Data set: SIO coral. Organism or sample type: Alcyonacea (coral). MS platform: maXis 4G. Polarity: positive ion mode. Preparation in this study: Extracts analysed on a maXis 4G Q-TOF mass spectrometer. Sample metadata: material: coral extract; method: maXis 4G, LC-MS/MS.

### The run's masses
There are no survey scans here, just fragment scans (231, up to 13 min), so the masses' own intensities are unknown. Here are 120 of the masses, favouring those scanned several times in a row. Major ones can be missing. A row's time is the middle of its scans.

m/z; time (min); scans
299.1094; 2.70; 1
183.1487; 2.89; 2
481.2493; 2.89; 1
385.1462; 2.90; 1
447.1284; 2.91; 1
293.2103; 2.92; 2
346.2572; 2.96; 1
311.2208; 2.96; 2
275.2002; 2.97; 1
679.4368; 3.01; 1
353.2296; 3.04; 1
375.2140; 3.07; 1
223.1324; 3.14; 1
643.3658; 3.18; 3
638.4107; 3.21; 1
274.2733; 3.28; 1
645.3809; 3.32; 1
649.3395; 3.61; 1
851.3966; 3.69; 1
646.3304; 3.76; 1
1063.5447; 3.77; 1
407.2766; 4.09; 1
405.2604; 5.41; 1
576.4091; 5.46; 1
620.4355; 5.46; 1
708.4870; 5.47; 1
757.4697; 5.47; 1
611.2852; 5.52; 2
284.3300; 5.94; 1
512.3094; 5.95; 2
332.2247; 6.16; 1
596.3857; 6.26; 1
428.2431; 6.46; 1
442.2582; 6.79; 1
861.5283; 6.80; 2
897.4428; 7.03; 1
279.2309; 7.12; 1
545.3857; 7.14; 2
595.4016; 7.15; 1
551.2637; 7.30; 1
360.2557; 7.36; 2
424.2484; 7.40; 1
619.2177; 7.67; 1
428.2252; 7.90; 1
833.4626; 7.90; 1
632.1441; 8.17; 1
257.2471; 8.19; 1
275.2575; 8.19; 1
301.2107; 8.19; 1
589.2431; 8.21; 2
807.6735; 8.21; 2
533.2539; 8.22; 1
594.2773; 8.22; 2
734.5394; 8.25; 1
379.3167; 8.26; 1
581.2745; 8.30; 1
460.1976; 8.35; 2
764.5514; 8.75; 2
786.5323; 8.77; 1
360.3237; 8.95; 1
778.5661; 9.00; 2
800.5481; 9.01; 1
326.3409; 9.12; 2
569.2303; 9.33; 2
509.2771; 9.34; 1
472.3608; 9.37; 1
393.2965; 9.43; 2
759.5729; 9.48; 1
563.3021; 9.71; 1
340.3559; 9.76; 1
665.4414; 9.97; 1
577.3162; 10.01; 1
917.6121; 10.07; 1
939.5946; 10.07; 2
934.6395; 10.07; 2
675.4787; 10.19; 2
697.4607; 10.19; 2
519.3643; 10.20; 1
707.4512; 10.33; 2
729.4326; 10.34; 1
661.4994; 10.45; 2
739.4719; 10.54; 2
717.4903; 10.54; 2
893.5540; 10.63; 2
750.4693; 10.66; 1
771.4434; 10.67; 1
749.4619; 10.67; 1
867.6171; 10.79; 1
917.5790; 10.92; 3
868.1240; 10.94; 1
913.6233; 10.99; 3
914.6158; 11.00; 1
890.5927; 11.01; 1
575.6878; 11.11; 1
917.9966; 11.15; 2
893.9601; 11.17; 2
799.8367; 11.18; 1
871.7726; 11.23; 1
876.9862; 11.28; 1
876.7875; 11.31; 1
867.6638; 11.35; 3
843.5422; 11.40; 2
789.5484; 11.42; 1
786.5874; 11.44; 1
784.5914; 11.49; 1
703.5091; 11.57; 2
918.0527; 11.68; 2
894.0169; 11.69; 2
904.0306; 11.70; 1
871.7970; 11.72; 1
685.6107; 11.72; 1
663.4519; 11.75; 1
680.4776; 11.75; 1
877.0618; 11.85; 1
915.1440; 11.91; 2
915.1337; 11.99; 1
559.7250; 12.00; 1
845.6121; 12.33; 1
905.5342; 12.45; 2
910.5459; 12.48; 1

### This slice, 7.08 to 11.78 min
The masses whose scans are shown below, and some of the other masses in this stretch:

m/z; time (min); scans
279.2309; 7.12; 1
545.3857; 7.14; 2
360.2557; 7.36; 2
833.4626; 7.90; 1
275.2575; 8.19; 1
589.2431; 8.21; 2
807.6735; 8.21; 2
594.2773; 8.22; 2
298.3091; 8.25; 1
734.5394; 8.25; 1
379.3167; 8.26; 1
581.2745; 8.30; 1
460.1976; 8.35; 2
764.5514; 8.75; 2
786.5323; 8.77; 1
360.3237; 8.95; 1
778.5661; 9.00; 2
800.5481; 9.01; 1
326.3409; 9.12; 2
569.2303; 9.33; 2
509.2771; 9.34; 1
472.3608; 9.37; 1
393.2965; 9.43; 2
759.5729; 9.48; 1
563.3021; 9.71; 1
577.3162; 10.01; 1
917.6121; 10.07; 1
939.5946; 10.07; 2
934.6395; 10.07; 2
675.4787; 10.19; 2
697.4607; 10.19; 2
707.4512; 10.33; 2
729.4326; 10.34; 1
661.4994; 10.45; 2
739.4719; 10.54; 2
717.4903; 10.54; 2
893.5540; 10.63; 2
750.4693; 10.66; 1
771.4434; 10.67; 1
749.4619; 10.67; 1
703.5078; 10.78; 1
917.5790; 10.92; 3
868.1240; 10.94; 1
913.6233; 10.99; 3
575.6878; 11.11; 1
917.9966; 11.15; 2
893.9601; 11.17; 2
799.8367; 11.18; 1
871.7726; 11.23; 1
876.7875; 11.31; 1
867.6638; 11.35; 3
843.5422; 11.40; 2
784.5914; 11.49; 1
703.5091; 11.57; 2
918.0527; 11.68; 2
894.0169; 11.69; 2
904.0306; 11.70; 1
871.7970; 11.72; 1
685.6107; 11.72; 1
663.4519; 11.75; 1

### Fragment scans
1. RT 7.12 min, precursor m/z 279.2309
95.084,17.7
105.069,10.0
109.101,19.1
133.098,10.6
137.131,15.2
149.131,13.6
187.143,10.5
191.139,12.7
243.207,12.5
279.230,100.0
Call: Ion formula C18H31O2+; adduct and structure open. This scan alone may not settle the call.

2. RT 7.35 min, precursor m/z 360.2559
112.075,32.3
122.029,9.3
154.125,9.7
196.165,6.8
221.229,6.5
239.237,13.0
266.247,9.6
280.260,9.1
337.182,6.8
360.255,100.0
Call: Tentative composition C19H38NO3S+.

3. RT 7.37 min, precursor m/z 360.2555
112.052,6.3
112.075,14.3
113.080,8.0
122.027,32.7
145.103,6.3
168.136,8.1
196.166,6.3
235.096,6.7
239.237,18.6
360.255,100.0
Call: Tentative composition C19H38NO3S+.
Chance of each structure for C19H37NO3S [M+H]+: N-palmitoyl-cysteine, CCCCCCCCCCCCCCCC(=O)NC(CS)C(=O)O, p=0.34; something else, p=0.66
Assigned peaks: 360.255 C19H38NO3S+ (precursor); 239.237 C16H31O+ (loss of C3H7NO2S); 122.027 C3H8NO2S+; 112.075 C6H10NO+

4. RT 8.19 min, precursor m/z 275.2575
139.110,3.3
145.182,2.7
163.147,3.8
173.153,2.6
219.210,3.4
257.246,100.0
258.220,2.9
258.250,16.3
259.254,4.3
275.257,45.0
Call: Ion C16H35O3+, likely [M+H]+ of C16H34O3; structure open.
Assigned peaks: 275.257 C16H35O3+ (precursor); 257.246 C16H33O2+ (loss of H2O)

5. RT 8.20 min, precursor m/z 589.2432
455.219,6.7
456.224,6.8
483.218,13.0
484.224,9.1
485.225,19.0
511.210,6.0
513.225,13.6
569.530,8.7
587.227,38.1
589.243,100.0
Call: Tentative composition C35H33N4O5+.

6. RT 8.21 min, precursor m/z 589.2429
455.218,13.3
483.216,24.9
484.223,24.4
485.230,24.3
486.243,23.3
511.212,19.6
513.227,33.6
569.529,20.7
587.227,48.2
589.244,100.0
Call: Tentative composition C35H33N4O5+.
Chance of each structure for C35H32N4O5 [M+H]+: C=Cc1c(C)c2cc3nc(c4c5[nH]c(cc6nc(cc1[nH]2)C(C)=C6CC)c(C)c5C(=O)C4C(=O)OC)C(C=CC(=O)O)=C3C, p=0.47; something else, p=0.53
Assigned peaks: 589.244 C35H33N4O5+ (precursor); 513.227 C33H29N4O2+ (loss of C2H4O3); 511.212 C33H27N4O2+ (loss of C2H6O3); 486.243 C34H32NO2+ (loss of CHN3O3); 484.223 C29H30N3O4+ (loss of C6H3NO)

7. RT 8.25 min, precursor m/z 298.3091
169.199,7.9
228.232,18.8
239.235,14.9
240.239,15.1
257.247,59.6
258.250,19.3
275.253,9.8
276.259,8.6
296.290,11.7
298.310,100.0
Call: Ion formula C19H40NO+; adduct and structure open. This scan alone may not settle the call.

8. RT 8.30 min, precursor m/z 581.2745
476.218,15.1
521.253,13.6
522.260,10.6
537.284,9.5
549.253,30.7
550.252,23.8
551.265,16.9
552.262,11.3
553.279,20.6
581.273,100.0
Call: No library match. No formula scored well. Neutral losses: CO to 553.279, CO2 to 537.284, C2H4O2 to 521.253.

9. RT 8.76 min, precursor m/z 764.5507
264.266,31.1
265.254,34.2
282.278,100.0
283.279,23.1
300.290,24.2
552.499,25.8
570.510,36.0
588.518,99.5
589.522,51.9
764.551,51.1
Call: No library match. No formula scored well. Neutral losses: C6H8O6 to 588.518.

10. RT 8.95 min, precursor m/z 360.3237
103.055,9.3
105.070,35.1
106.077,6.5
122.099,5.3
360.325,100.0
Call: Ion formula C24H42NO+; adduct and structure open. Class: Fatty Acyls.
Assigned peaks: 360.325 C24H42NO+ (precursor); 106.077 C8H10+•; 105.070 C8H9+; 103.055 C8H7+

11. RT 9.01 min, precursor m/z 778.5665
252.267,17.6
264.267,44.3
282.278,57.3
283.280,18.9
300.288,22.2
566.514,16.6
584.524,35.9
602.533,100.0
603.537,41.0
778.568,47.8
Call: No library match. No formula scored well. Neutral losses: C6H8O6 to 602.533.

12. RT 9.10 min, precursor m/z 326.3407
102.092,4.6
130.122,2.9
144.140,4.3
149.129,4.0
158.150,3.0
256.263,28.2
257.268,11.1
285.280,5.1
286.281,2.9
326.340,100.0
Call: [M+H]+ of C21H43NO; probably amylamine-C16:0, CCCCCCCCCCCCCCCC(=O)NCCCCC or a near isomer. This scan alone may not settle the call.
Chance of each structure for C21H43NO [M+H]+: amylamine-C16:0, CCCCCCCCCCCCCCCC(=O)NCCCCC, p=0.25; N-dodecylnonanamide, CCCCCCCCCCCCNC(=O)CCCCCCCC, p=0.05; N-(3-methylbutyl)hexadecanamide, CCCCCCCCCCCCCCCC(=O)NCCC(C)C, p=0.03; something else, p=0.67
Assigned peaks: 326.340 C21H44NO+ (precursor); 256.263 C16H34NO+ (loss of C5H10); 130.122 C7H16NO+ (loss of C14H28); 102.092 C5H12NO+

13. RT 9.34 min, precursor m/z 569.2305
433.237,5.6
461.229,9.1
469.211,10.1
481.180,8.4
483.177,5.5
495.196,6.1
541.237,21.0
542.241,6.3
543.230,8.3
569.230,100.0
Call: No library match. No formula scored well. Neutral losses: CO to 541.237.

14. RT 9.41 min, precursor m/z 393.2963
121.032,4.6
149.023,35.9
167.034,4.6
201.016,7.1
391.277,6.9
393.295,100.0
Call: Tentative composition C22H42NaO4+.

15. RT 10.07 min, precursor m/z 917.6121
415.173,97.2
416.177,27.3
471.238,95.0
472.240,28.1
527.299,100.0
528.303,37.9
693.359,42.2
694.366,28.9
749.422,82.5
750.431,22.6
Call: [M+H]+ of C56H84O10; best candidate, uncertain: CC(C)(C)c1cc(CCC(=O)OCC(CO)(COC(=O)CCc2cc(C(C)(C)C)c(O)c(C(C)(C)C)c2)COC(=O)CCc2cc(C(C)(C)C)c(O)c(C(C)(C)C)c2)cc(C(C)(C)C)c1O.
Chance of each structure for C56H84O10 [M+H]+: CC(C)(C)c1cc(CCC(=O)OCC(CO)(COC(=O)CCc2cc(C(C)(C)C)c(O)c(C(C)(C)C)c2)COC(=O)CCc2cc(C(C)(C)C)c(O)c(C(C)(C)C)c2)cc(C(C)(C)C)c1O, p=0.65; something else, p=0.35
Assigned peaks: 750.431 C44H62O10+•; 749.422 C44H61O10+ (loss of C12H24); 694.366 C40H54O10+•; 693.359 C40H53O10+; 527.299 C31H43O7+; 471.238 C27H35O7+; 415.173 C23H27O7+

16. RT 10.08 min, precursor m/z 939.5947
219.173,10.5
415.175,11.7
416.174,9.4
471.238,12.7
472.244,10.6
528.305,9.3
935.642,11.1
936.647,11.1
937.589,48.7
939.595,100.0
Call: Comes out with scan 15, and the two masses fit one molecule, C56H84O10, as [M+H]+ there and [M+Na]+ here. That would make the ion C56H84NaO10+.

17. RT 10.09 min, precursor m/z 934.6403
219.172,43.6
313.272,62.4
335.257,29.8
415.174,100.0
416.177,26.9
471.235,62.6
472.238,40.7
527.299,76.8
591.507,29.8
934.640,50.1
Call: Elutes with scan 15, and together they fit one molecule, C56H84O10, as [M+H]+ there and [M+NH4]+ here. That would make the ion C56H88NO10+.
Assigned peaks: 934.640 C56H88NO10+ (precursor); 527.299 C31H43O7+; 472.238 C34H32O2+•; 471.235 C27H35O7+; 415.174 C23H27O7+; 335.257 C21H35O3+; 313.272 C19H37O3+

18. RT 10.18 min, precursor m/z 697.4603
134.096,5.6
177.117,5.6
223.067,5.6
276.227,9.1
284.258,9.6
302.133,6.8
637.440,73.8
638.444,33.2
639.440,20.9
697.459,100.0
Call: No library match. No formula scored well. Neutral losses: C2H4O2 to 637.440. Fragments with one fitting formula: 134.096 C9H12N+.

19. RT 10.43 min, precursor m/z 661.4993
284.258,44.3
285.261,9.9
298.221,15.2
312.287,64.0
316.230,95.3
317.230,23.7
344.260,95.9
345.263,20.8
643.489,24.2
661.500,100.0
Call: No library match. No formula scored well. Neutral losses: H2O to 643.489.

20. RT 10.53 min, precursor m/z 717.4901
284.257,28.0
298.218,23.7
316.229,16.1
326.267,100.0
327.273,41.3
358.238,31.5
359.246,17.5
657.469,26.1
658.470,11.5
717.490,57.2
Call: Tentative composition C38H73N2O6S2+.
Assigned peaks: 717.490 C38H73N2O6S2+ (precursor); 657.469 C36H69N2O4S2+ (loss of C2H4O2); 359.246 C25H31N2+; 326.267 C19H36NO3+; 316.229 C17H34NO2S+; 298.218 C17H32NOS+; 284.257 C17H34NO2+

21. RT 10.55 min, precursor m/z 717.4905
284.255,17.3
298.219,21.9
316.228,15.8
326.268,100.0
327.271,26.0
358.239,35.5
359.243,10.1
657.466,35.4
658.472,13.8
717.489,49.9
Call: Tentative composition C38H73N2O6S2+.
Assigned peaks: 717.489 C38H73N2O6S2+ (precursor); 657.466 C36H69N2O4S2+ (loss of C2H4O2); 358.239 C19H36NO3S+; 326.268 C19H36NO3+; 316.228 C17H34NO2S+; 298.219 C17H32NOS+

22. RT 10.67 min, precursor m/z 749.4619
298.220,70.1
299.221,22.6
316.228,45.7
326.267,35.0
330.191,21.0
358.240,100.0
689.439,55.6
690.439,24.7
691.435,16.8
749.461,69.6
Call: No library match. No formula scored well. Neutral losses: C2H4O2 to 689.439.

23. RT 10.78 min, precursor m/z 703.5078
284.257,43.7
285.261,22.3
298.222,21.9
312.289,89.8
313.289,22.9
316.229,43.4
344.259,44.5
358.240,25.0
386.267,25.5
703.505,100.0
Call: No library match. No formula scored well.

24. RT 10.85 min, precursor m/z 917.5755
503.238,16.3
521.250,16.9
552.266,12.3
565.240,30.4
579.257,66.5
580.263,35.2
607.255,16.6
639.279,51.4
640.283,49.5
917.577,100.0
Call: Tentative composition C56H77N4O7+.
Chance of each structure for C56H76N4O7 [M+H]+: C=Cc1c(C)c2cc3nc(c4c5nc(cc6[nH]c(cc1[nH]2)c(C)c6CC)C(C)=C5C(=O)OC4(OC)C(=O)OC)C(CCC(=O)OCC=C(C)CCCC(C)CCCC(C)CCCC(C)C)C3C, p=0.50; something else, p=0.50
Assigned peaks: 917.577 C56H77N4O7+ (precursor); 639.279 C36H39N4O7+; 607.255 C35H35N4O6+; 580.263 C34H36N4O5+•; 579.257 C34H35N4O5+; 565.240 C33H33N4O5+; 552.266 C30H38N3O7+; 521.250 C31H37O7+; 503.238 C29H33N3O5+•

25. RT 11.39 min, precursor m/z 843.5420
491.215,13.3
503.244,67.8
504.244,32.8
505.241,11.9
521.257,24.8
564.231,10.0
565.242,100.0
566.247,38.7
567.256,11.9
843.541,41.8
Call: Ion C53H71N4O5+, likely [M+H]+ of C53H70N4O5; structure open. Class: Tetrapyrroles and derivatives. This scan alone may not settle the call.
Chance of each structure for C53H70N4O5 [M+H]+: Aristophyll-C, C=Cc1c(C)c2cc3nc(c4c5[nH]c(cc6nc(cc1[nH]2)C(C)=C6CC)c(C)c5C(=O)OC4=O)C(CCC(=O)OCC=C(C)CCCC(C)CCCC(C)CCCC(C)C)C3C, p=0.28; C=CC1=C(C)c2cc3[nH]c(c4c5[nH]c(cc6nc(cc1n2)C(C)=C6CC)c(C)c5C(=O)OC4=O)C(CCC(=O)OCC(C)=CCCC(C)CCCC(C)CCCC(C)CC)C3C, p=0.04; something else, p=0.68
Assigned peaks: 843.541 C53H71N4O5+ (precursor); 567.256 C33H35N4O5+; 565.242 C33H33N4O5+; 521.257 C34H35NO4+•; 505.241 C28H33N4O5+; 503.244 C32H31N4O2+

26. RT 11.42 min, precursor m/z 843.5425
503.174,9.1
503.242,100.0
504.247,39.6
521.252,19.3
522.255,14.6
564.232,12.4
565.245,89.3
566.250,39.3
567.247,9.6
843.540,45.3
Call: Ion C53H71N4O5+, likely [M+H]+ of C53H70N4O5; structure open. Class: Tetrapyrroles and derivatives.
Chance of each structure for C53H70N4O5 [M+H]+: Aristophyll-C, C=Cc1c(C)c2cc3nc(c4c5[nH]c(cc6nc(cc1[nH]2)C(C)=C6CC)c(C)c5C(=O)OC4=O)C(CCC(=O)OCC=C(C)CCCC(C)CCCC(C)CCCC(C)C)C3C, p=0.39; C=CC1=C(C)c2cc3[nH]c(c4c5[nH]c(cc6nc(cc1n2)C(C)=C6CC)c(C)c5C(=O)OC4=O)C(CCC(=O)OCC(C)=CCCC(C)CCCC(C)CCCC(C)CC)C3C, p=0.05; something else, p=0.56
Assigned peaks: 843.540 C53H71N4O5+ (precursor); 565.245 C33H33N4O5+; 522.255 C38H34O2+•; 521.252 C32H33N4O3+; 503.242 C32H31N4O2+

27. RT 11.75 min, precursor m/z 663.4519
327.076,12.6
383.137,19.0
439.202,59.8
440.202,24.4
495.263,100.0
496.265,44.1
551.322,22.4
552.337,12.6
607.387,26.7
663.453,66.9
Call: [M+H]+ of C42H63O4P, probably Tris(2,4-di-tert-butylphenyl)phosphate, CC(C)(C)c1ccc(OP(=O)(Oc2ccc(C(C)(C)C)cc2C(C)(C)C)Oc2ccc(C(C)(C)C)cc2C(C)(C)C)c(C(C)(C)C)c1. Class: Organic phosphoric acids and derivatives.
Chance of each structure for C42H63O4P [M+H]+: Tris(2,4-di-tert-butylphenyl)phosphate, CC(C)(C)c1ccc(OP(=O)(Oc2ccc(C(C)(C)C)cc2C(C)(C)C)Oc2ccc(C(C)(C)C)cc2C(C)(C)C)c(C(C)(C)C)c1, p=0.82; something else, p=0.18
Assigned peaks: 663.453 C42H64O4P+ (precursor); 607.387 C38H56O4P+ (loss of C4H8); 552.337 C34H49O4P+•; 495.263 C30H40O4P+ (loss of C12H24); 439.202 C26H32O4P+; 383.137 C22H24O4P+; 327.076 C18H16O4P+

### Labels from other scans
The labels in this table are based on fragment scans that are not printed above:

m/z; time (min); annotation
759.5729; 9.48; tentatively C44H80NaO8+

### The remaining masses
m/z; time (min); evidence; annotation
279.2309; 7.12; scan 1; probably C18H31O2+
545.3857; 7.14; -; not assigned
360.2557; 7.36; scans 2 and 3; tentatively C19H38NO3S+
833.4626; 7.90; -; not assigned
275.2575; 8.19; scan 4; probably C16H34O3 [M+H]+
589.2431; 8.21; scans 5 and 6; tentatively C35H33N4O5+
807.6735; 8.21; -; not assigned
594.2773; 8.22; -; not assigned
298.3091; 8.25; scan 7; probably C19H40NO+
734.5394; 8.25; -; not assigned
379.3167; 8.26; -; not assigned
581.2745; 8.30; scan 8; not assigned
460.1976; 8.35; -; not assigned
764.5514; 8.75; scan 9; not assigned
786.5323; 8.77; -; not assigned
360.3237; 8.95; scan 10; C24H42NO+
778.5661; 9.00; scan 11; not assigned
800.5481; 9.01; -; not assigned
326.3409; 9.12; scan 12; likely amylamine-C16:0 or an isomer, C21H43NO [M+H]+, usually a lab contaminant
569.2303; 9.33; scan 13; not assigned
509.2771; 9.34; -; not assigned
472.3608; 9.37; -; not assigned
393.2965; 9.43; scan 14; tentatively C22H42NaO4+
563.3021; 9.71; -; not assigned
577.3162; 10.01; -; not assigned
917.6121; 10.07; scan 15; tentatively CC(C)(C)c1cc(CCC(=O)OCC(CO)(COC(=O)CCc2cc(C(C)(C)C)c(O)c(C(C)(C)C)c2)COC(=O)CCc2cc(C(C)(C)C)c(O)c(C(C)(C)C)c2)cc(C(C)(C)C)c1O, C56H84O10 [M+H]+, usually a lab contaminant
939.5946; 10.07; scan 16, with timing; probably [M+Na]+ of the molecule that gives 917.6121 (C56H84O10), usually a lab contaminant
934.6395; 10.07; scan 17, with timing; probably [M+NH4]+ of the molecule that gives 917.6121 (C56H84O10), usually a lab contaminant
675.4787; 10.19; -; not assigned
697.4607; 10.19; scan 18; not assigned
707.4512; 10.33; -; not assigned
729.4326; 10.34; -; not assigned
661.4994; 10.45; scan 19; not assigned
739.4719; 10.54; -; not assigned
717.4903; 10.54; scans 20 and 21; tentatively C38H73N2O6S2+
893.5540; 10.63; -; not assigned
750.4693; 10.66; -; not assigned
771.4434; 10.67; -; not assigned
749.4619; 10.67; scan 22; not assigned
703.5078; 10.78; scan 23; not assigned
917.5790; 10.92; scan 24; tentatively C56H77N4O7+
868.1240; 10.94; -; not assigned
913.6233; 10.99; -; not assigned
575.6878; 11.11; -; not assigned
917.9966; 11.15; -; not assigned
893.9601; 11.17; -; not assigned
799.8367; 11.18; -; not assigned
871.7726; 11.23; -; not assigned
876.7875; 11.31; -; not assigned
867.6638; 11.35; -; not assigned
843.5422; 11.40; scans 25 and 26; probably C53H70N4O5 [M+H]+
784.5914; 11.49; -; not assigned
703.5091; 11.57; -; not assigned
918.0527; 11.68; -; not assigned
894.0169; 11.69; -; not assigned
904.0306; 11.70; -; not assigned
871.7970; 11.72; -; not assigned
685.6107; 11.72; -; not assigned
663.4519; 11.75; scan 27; likely Tris(2,4-di-tert-butylphenyl)phosphate, C42H63O4P [M+H]+, usually a lab contaminant

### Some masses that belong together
- At 10.07 min, 3 masses probably come from one molecule, tentatively CC(C)(C)c1cc(CCC(=O)OCC(CO)(COC(=O)CCc2cc(C(C)(C)C)c(O)c(C(C)(C)C)c2)COC(=O)CCc2cc(C(C)(C)C)c(O)c(C(C)(C)C)c2)cc(C(C)(C)C)c1O (C56H84O10), usually a lab contaminant: 917.6121 [M+H]+, 939.5946 [M+Na]+ and 934.6395 [M+NH4]+.